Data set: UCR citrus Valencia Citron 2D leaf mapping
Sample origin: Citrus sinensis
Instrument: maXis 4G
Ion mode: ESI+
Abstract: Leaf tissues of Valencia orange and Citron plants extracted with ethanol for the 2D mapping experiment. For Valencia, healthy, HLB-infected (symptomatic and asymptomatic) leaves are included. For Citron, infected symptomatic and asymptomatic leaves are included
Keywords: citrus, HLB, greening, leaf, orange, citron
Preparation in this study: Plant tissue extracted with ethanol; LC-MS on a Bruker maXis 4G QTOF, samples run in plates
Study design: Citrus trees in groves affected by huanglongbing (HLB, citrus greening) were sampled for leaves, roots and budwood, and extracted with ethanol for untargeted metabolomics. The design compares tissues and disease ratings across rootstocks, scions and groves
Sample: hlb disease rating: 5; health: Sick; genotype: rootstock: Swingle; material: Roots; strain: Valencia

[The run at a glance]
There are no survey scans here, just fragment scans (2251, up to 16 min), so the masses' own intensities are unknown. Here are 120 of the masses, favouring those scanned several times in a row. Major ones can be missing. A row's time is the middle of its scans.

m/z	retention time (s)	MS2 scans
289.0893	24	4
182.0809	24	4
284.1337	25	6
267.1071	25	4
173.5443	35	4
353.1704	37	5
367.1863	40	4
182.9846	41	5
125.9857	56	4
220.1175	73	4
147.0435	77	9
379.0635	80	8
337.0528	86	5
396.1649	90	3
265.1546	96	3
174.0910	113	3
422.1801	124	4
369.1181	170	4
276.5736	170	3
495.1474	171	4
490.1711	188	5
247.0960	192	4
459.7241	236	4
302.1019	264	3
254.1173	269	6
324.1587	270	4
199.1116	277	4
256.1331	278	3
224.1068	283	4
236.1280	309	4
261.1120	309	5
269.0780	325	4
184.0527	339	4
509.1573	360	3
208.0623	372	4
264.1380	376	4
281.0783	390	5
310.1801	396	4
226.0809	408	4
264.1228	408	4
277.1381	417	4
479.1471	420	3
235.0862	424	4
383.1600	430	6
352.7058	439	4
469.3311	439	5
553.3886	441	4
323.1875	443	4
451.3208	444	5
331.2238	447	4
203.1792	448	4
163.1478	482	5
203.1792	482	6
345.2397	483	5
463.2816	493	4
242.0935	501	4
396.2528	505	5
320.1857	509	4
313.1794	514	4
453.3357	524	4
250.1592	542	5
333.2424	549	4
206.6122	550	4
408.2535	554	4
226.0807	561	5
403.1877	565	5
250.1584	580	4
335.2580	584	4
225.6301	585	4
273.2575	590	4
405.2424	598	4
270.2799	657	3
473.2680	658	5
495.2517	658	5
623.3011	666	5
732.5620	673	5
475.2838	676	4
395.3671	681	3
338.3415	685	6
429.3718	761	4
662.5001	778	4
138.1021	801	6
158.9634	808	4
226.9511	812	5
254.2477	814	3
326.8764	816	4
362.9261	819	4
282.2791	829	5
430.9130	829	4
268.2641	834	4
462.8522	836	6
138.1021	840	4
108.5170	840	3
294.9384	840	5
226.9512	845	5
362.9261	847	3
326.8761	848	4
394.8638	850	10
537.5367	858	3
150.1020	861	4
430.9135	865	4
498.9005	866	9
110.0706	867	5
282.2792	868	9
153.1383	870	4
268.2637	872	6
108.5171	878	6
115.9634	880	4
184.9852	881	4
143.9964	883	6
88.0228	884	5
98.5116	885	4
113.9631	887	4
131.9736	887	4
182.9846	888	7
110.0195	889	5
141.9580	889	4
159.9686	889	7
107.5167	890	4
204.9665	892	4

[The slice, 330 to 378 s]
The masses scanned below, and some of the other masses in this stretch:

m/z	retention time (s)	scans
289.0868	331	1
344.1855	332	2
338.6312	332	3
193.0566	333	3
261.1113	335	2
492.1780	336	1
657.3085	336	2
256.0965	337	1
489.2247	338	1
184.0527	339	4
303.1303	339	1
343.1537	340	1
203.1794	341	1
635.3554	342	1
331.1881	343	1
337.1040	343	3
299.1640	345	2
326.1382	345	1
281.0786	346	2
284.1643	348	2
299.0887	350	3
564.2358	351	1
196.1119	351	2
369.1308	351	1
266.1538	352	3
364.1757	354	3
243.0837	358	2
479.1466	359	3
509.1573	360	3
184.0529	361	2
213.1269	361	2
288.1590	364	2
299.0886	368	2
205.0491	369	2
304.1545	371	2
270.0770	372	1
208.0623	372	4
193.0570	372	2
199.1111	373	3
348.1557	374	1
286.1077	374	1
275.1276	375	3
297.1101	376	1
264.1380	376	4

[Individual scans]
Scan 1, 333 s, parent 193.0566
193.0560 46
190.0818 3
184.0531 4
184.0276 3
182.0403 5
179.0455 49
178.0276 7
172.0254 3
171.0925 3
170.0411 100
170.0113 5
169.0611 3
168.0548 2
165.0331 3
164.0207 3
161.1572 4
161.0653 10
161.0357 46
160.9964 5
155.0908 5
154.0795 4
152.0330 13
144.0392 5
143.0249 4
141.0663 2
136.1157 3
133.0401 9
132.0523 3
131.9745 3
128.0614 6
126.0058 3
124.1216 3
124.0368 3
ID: Reads as calcium adduct ion (CaC6H17O2S+). Estimated probability 0.59.

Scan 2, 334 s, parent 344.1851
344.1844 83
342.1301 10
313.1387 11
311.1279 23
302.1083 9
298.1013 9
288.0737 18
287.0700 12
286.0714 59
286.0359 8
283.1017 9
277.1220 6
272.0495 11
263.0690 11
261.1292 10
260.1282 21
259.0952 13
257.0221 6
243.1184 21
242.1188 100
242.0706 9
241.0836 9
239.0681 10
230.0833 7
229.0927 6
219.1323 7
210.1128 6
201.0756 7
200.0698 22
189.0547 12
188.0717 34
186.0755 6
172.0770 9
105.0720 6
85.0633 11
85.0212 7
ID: Best ion formula, uncertain: C20H26NO4+.

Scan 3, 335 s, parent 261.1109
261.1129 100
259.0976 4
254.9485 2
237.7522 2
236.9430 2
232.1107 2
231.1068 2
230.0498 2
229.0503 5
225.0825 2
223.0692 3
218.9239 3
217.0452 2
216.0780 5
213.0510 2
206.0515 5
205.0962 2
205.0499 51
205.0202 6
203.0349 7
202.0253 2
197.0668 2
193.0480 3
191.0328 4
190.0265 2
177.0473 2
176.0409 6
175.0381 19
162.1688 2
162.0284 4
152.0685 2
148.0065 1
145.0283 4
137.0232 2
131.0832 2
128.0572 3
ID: C15H17O4+; most likely C15H16O4 as [M+H]+. No structure assigned. A better scan would help confirm this. Estimated probability 0.73.
Fragment ions: 145.0283 C9H5O2+; 175.0381 C10H7O3+ (C5H10O lost); 191.0328 C10H7O4+ (C5H10 lost); 193.0480 C10H9O4+ (C5H8 lost); 205.0499 C11H9O4+ (C4H8 lost); 261.1129 C15H17O4+ precursor
Candidates for C15H16O4 [M+H]+, with the chance of each: 5-hydroxy-7-methoxy-8-(3-methylbut-2-enyl)chromen-4-one, COc1cc(O)c2c(=O)ccoc2c1CC=C(C)C (in silico) (0.06); 5-hydroxy-7-methoxy-6-(3-methylbut-2-enyl)chromen-2-one, COc1cc2oc(=O)ccc2c(O)c1CC=C(C)C (0.05); 5-hydroxy-8-methoxy-3-(1-pentenyl)isocoumarin, CCCC=Cc1cc2c(O)ccc(OC)c2c(=O)o1 (0.03); something else (0.86)

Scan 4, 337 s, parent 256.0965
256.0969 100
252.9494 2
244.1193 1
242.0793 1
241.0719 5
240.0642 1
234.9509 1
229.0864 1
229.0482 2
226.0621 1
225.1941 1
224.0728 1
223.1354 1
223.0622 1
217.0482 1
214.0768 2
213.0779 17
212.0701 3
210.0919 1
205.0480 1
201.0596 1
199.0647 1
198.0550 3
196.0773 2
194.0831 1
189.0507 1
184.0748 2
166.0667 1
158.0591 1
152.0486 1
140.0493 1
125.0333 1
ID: C15H14NO3+; most likely C15H13NO3 as [M+H]+. No structure assigned. Estimated probability 0.94.
Fragment ions: 158.0591 C10H8NO+ (C5H6O2 lost); 184.0748 C12H10NO+ (C3H4O2 lost); 198.0550 C12H8NO2+ (C3H6O lost); 212.0701 C13H10NO2+ (C2H4O lost); 229.0864 C14H13O3+ (HCN lost); 242.0793 C14H12NO3+ (CH2 lost); 256.0969 C15H14NO3+ precursor

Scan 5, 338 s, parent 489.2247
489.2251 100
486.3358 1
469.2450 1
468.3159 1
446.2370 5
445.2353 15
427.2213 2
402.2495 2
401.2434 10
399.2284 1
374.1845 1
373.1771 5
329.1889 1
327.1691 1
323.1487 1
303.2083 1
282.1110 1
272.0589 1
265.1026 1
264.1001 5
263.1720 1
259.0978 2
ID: C28H34NaO6+; most likely C28H34O6 as [M+Na]+. No structure assigned. Estimated probability 0.86.
Fragment ions: 427.2213 C27H32NaO3+ (CH2O3 lost); 445.2353 C27H34NaO4+ (CO2 lost); 489.2251 C28H34NaO6+ precursor

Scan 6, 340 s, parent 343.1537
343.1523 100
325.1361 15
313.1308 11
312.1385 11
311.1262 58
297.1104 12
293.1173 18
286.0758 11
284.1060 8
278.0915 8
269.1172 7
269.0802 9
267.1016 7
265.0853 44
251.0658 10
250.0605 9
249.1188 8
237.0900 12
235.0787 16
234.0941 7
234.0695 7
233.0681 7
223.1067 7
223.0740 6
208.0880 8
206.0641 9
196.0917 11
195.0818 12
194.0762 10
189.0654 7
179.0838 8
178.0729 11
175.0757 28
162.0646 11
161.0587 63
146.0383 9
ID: The ion is C20H23O5+. Estimated probability 0.96.
Fragment ions: 161.0587 C10H9O2+; 175.0757 C11H11O2+; 179.0838 C14H11+; 223.0740 C15H11O2+; 237.0900 C16H13O2+; 265.0853 C17H13O3+; 267.1016 C17H15O3+ (C3H8O2 lost); 269.0802 C16H13O4+ (C4H10O lost); 269.1172 C17H17O3+ (C3H6O2 lost); 293.1173 C19H17O3+; 297.1104 C18H17O4+ (C2H6O lost); 311.1262 C19H19O4+ (CH4O lost); 343.1523 C20H23O5+ precursor

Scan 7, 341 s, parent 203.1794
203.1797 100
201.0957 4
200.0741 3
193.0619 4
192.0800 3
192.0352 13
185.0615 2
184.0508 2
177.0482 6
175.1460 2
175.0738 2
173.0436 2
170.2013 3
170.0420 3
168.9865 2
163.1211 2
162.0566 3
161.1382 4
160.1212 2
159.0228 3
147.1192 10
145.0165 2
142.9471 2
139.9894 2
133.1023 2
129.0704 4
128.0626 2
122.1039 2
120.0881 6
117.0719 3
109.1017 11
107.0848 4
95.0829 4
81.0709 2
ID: Best ion formula, uncertain: C15H23+.

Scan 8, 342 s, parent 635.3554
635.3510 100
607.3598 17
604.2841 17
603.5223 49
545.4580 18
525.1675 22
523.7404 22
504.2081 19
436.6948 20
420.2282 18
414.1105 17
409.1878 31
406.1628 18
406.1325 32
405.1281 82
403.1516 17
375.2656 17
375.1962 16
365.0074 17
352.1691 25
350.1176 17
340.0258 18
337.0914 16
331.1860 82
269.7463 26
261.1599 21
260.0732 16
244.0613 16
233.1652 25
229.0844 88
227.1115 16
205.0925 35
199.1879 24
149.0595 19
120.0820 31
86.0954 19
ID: Best ion formula, uncertain: C34H47N6O6+. A better scan would help confirm this. Estimated probability 0.72.
Fragment ions: 86.0954 C5H12N+; 149.0595 C9H9O2+; 205.0925 C6H13N4O4+; 227.1115 C9H15N4O3+; 229.0844 C14H13O3+; 233.1652 C14H21N2O+; 261.1599 C15H21N2O2+; 337.0914 C17H13N4O4+; 352.1691 C25H22NO+; 406.1628 C24H24NO5+; 409.1878 C22H25N4O4+; 420.2282 C25H30N3O3+; 504.2081 C28H30N3O6+; 607.3598 C33H47N6O5+ (CO lost); 635.3510 C34H47N6O6+ precursor
Candidates for C34H46N6O6 [M+H]+, with the chance of each: CC(C)CC1NC(=O)CNC(=O)C(CC(C)C)NC(=O)C(Cc2ccccc2)NC(=O)CNC(=O)C(Cc2ccccc2)NC1=O (0.24); CC(C)CC1NC(=O)CNC(=O)C(Cc2ccccc2)NC(=O)C(CC(C)C)NC(=O)CNC(=O)C(Cc2ccccc2)NC1=O (0.03); something else (0.73)

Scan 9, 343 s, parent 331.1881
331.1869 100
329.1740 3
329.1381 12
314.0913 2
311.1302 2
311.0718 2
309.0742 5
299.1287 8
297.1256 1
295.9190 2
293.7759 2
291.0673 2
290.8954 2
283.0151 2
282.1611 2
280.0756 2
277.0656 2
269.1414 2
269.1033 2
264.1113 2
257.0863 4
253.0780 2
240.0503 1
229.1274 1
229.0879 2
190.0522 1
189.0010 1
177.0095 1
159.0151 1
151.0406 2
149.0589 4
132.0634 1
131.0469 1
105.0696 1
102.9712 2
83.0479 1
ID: Best ion formula, uncertain: C18H28NaO4+. This ion alone may not settle the call.

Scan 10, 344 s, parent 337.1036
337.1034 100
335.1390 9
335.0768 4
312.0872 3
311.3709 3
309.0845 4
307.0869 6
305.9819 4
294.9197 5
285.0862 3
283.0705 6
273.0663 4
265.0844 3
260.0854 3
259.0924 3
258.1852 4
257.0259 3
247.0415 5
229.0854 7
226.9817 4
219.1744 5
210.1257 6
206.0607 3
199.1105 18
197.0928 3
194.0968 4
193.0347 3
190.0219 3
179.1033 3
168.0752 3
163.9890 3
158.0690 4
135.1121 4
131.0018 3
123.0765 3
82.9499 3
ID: The ion is C18H18NaO5+. This ion alone may not settle the call.

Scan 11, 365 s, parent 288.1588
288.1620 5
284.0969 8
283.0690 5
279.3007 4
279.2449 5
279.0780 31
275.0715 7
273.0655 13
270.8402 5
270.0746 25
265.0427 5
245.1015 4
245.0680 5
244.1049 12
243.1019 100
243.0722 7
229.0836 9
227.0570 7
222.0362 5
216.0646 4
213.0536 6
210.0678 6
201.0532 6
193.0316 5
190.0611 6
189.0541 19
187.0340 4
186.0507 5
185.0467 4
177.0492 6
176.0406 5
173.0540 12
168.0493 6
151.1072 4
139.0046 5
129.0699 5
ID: Best ion formula, uncertain: C17H22NO3+. Estimated probability 0.56.
Fragment ions: 129.0699 C10H9+; 189.0541 C11H9O3+ (C6H13N lost); 201.0532 C12H9O3+ (C5H13N lost); 216.0646 C12H10NO3+ (C5H12 lost); 229.0836 C14H13O3+ (C3H9N lost); 243.1019 C15H15O3+ (C2H7N lost)

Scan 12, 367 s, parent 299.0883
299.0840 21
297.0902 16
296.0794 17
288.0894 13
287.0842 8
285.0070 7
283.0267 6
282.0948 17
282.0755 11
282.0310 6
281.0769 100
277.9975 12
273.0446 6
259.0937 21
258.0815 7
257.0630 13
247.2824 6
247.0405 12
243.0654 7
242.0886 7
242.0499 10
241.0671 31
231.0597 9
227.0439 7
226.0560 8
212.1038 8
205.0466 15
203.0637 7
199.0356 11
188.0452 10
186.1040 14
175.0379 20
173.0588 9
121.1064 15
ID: [M+Na]+ of C15H16O5; best candidate, uncertain: Lactucin, C=C1C(=O)OC2C3C(CO)=CC(=O)C3=C(C)CC(O)C12. A better scan would help confirm this. Estimated probability 0.53.
Fragment ions: 173.0588 C11H9O2+; 175.0379 C10H7O3+; 199.0356 C10H8NaO3+; 205.0466 C9H10NaO4+ (C6H6O lost); 231.0597 C11H12NaO4+ (C4H4O lost); 243.0654 C14H11O4+; 281.0769 C15H14NaO4+ (H2O lost); 299.0840 C15H16NaO5+ precursor
Candidates for C15H16O5 [M+Na]+, with the chance of each: Lactucin, C=C1C(=O)OC2C3C(CO)=CC(=O)C3=C(C)CC(O)C12 (0.53); something else (0.47)

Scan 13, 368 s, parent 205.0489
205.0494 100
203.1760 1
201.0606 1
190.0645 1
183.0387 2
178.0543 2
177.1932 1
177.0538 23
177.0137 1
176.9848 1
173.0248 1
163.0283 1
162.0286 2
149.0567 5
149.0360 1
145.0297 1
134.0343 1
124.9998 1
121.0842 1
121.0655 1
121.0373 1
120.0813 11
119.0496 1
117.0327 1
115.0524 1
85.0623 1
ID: Precursor loses CO to 177.0538. No confident formula. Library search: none.

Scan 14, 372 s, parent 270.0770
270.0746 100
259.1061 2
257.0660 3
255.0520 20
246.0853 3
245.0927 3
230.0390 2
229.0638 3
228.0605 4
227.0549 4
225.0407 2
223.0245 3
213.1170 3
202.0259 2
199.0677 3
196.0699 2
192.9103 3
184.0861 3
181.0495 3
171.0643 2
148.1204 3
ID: Best ion formula, uncertain: C15H12NO4+. A better scan would help confirm this. Estimated probability 0.75.
Fragment ions: 181.0495 C9H9O4+ (C6H3N lost); 270.0746 C15H12NO4+ precursor

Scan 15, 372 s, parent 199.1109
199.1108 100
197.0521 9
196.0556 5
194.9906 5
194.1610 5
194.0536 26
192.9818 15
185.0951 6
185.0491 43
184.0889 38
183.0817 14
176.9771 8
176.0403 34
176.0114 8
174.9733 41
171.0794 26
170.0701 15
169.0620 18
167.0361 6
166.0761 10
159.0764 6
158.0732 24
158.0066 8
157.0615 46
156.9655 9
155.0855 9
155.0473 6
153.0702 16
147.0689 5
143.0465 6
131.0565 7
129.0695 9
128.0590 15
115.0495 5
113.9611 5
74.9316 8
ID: Best ion formula, uncertain: C14H15O+. A better scan would help confirm this. Some main peaks are unassigned, so the spectrum may be mixed.

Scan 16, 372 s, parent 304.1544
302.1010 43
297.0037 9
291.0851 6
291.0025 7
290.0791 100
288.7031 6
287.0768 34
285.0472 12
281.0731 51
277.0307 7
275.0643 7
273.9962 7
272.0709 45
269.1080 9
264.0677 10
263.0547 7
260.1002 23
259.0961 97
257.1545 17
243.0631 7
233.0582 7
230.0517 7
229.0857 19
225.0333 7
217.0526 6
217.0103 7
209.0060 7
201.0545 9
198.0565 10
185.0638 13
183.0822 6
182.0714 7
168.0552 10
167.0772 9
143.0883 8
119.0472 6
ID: Best ion formula, uncertain: C17H22NO4+. A better scan would help confirm this. Some main peaks are unassigned, so the spectrum may be mixed.

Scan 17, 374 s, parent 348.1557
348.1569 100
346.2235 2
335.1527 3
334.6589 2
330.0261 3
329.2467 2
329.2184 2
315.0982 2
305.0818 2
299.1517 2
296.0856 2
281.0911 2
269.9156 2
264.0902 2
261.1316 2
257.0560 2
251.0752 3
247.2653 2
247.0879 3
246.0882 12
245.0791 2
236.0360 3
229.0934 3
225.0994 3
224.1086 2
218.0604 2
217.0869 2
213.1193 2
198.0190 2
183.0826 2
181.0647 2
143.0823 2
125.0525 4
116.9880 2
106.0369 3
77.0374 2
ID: The ion is C20H23NNaO3+. A better scan would help confirm this.

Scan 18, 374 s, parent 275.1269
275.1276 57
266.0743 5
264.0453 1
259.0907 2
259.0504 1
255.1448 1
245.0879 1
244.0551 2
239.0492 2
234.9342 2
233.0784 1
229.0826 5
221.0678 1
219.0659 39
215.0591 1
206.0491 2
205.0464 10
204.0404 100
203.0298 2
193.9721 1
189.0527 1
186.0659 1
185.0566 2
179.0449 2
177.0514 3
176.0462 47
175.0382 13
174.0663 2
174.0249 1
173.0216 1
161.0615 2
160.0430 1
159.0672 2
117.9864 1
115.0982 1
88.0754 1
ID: Tentatively O-Methylcedrelopsin, COc1cc2ccc(=O)oc2c(CC=C(C)C)c1OC or a related isomer (C16H18O4, [M+H]+). Estimated probability 0.57. Class: Coumarins and derivatives.
Fragment ions: 175.0382 C10H7O3+; 219.0659 C12H11O4+ (C4H8 lost); 275.1276 C16H19O4+ precursor

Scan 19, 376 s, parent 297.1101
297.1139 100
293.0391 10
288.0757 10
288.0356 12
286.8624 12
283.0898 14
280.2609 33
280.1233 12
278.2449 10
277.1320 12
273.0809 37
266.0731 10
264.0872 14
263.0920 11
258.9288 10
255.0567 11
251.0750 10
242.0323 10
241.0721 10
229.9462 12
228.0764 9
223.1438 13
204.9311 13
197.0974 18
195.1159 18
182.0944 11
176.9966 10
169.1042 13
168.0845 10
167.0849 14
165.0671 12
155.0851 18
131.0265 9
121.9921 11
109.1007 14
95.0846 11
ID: Elutes with scan 18, and the two masses fit one molecule, C16H18O4, as [M+H]+ there and [M+Na]+ here. Without that clue: Precursor loses C5H8O4 to 165.0671. Small ions: 155.0851 C12H11+, 109.1007 C8H13+. No confident formula. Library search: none.

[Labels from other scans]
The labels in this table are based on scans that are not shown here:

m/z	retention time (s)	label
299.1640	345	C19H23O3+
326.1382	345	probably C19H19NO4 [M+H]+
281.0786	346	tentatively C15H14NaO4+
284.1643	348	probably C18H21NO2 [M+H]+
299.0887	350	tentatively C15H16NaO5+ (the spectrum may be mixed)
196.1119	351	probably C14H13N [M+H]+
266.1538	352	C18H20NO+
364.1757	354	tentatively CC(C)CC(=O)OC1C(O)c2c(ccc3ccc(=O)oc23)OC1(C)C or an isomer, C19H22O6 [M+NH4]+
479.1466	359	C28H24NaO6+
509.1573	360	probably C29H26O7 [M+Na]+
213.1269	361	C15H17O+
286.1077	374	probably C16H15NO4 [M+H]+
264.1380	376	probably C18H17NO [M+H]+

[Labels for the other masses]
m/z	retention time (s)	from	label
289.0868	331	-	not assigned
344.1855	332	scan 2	tentatively C20H26NO4+
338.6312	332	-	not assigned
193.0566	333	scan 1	probably a calcium adduct ion
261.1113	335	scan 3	probably C15H16O4 [M+H]+
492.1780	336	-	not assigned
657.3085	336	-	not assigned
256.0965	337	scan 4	probably C15H13NO3 [M+H]+
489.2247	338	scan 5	probably C28H34O6 [M+Na]+
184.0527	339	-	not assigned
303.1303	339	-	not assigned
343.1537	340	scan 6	C20H23O5+
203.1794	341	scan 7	tentatively C15H23+
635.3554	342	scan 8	tentatively C34H47N6O6+
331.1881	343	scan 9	tentatively C18H28NaO4+
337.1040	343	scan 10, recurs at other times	probably C18H18NaO5+ (perhaps background, or a peak's tail)
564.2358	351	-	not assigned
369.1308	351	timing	probably [M+Na]+ of the molecule that gives 364.1757 (C19H22O6)
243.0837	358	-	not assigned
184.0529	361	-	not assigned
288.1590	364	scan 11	tentatively C17H22NO3+
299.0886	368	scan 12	tentatively Lactucin, C15H16O5 [M+Na]+
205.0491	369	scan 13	not assigned
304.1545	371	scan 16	tentatively C17H22NO4+ (the spectrum may be mixed)
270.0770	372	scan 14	tentatively C15H12NO4+
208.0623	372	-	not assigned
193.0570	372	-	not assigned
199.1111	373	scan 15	tentatively C14H15O+ (the spectrum may be mixed)
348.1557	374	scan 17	probably C20H23NNaO3+
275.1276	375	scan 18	tentatively O-Methylcedrelopsin or an isomer, C16H18O4 [M+H]+
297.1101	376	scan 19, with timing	probably [M+Na]+ of the molecule that gives 275.1276 (tentatively O-Methylcedrelopsin or an isomer)

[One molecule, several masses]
- At 354 s, 2 masses probably come from one molecule, tentatively CC(C)CC(=O)OC1C(O)c2c(ccc3ccc(=O)oc23)OC1(C)C or an isomer (C19H22O6): 364.1757 [M+NH4]+ and 369.1308 [M+Na]+.
- At 375 s, 2 masses probably come from one molecule, tentatively O-Methylcedrelopsin or an isomer (C16H18O4): 275.1276 [M+H]+ and 297.1101 [M+Na]+.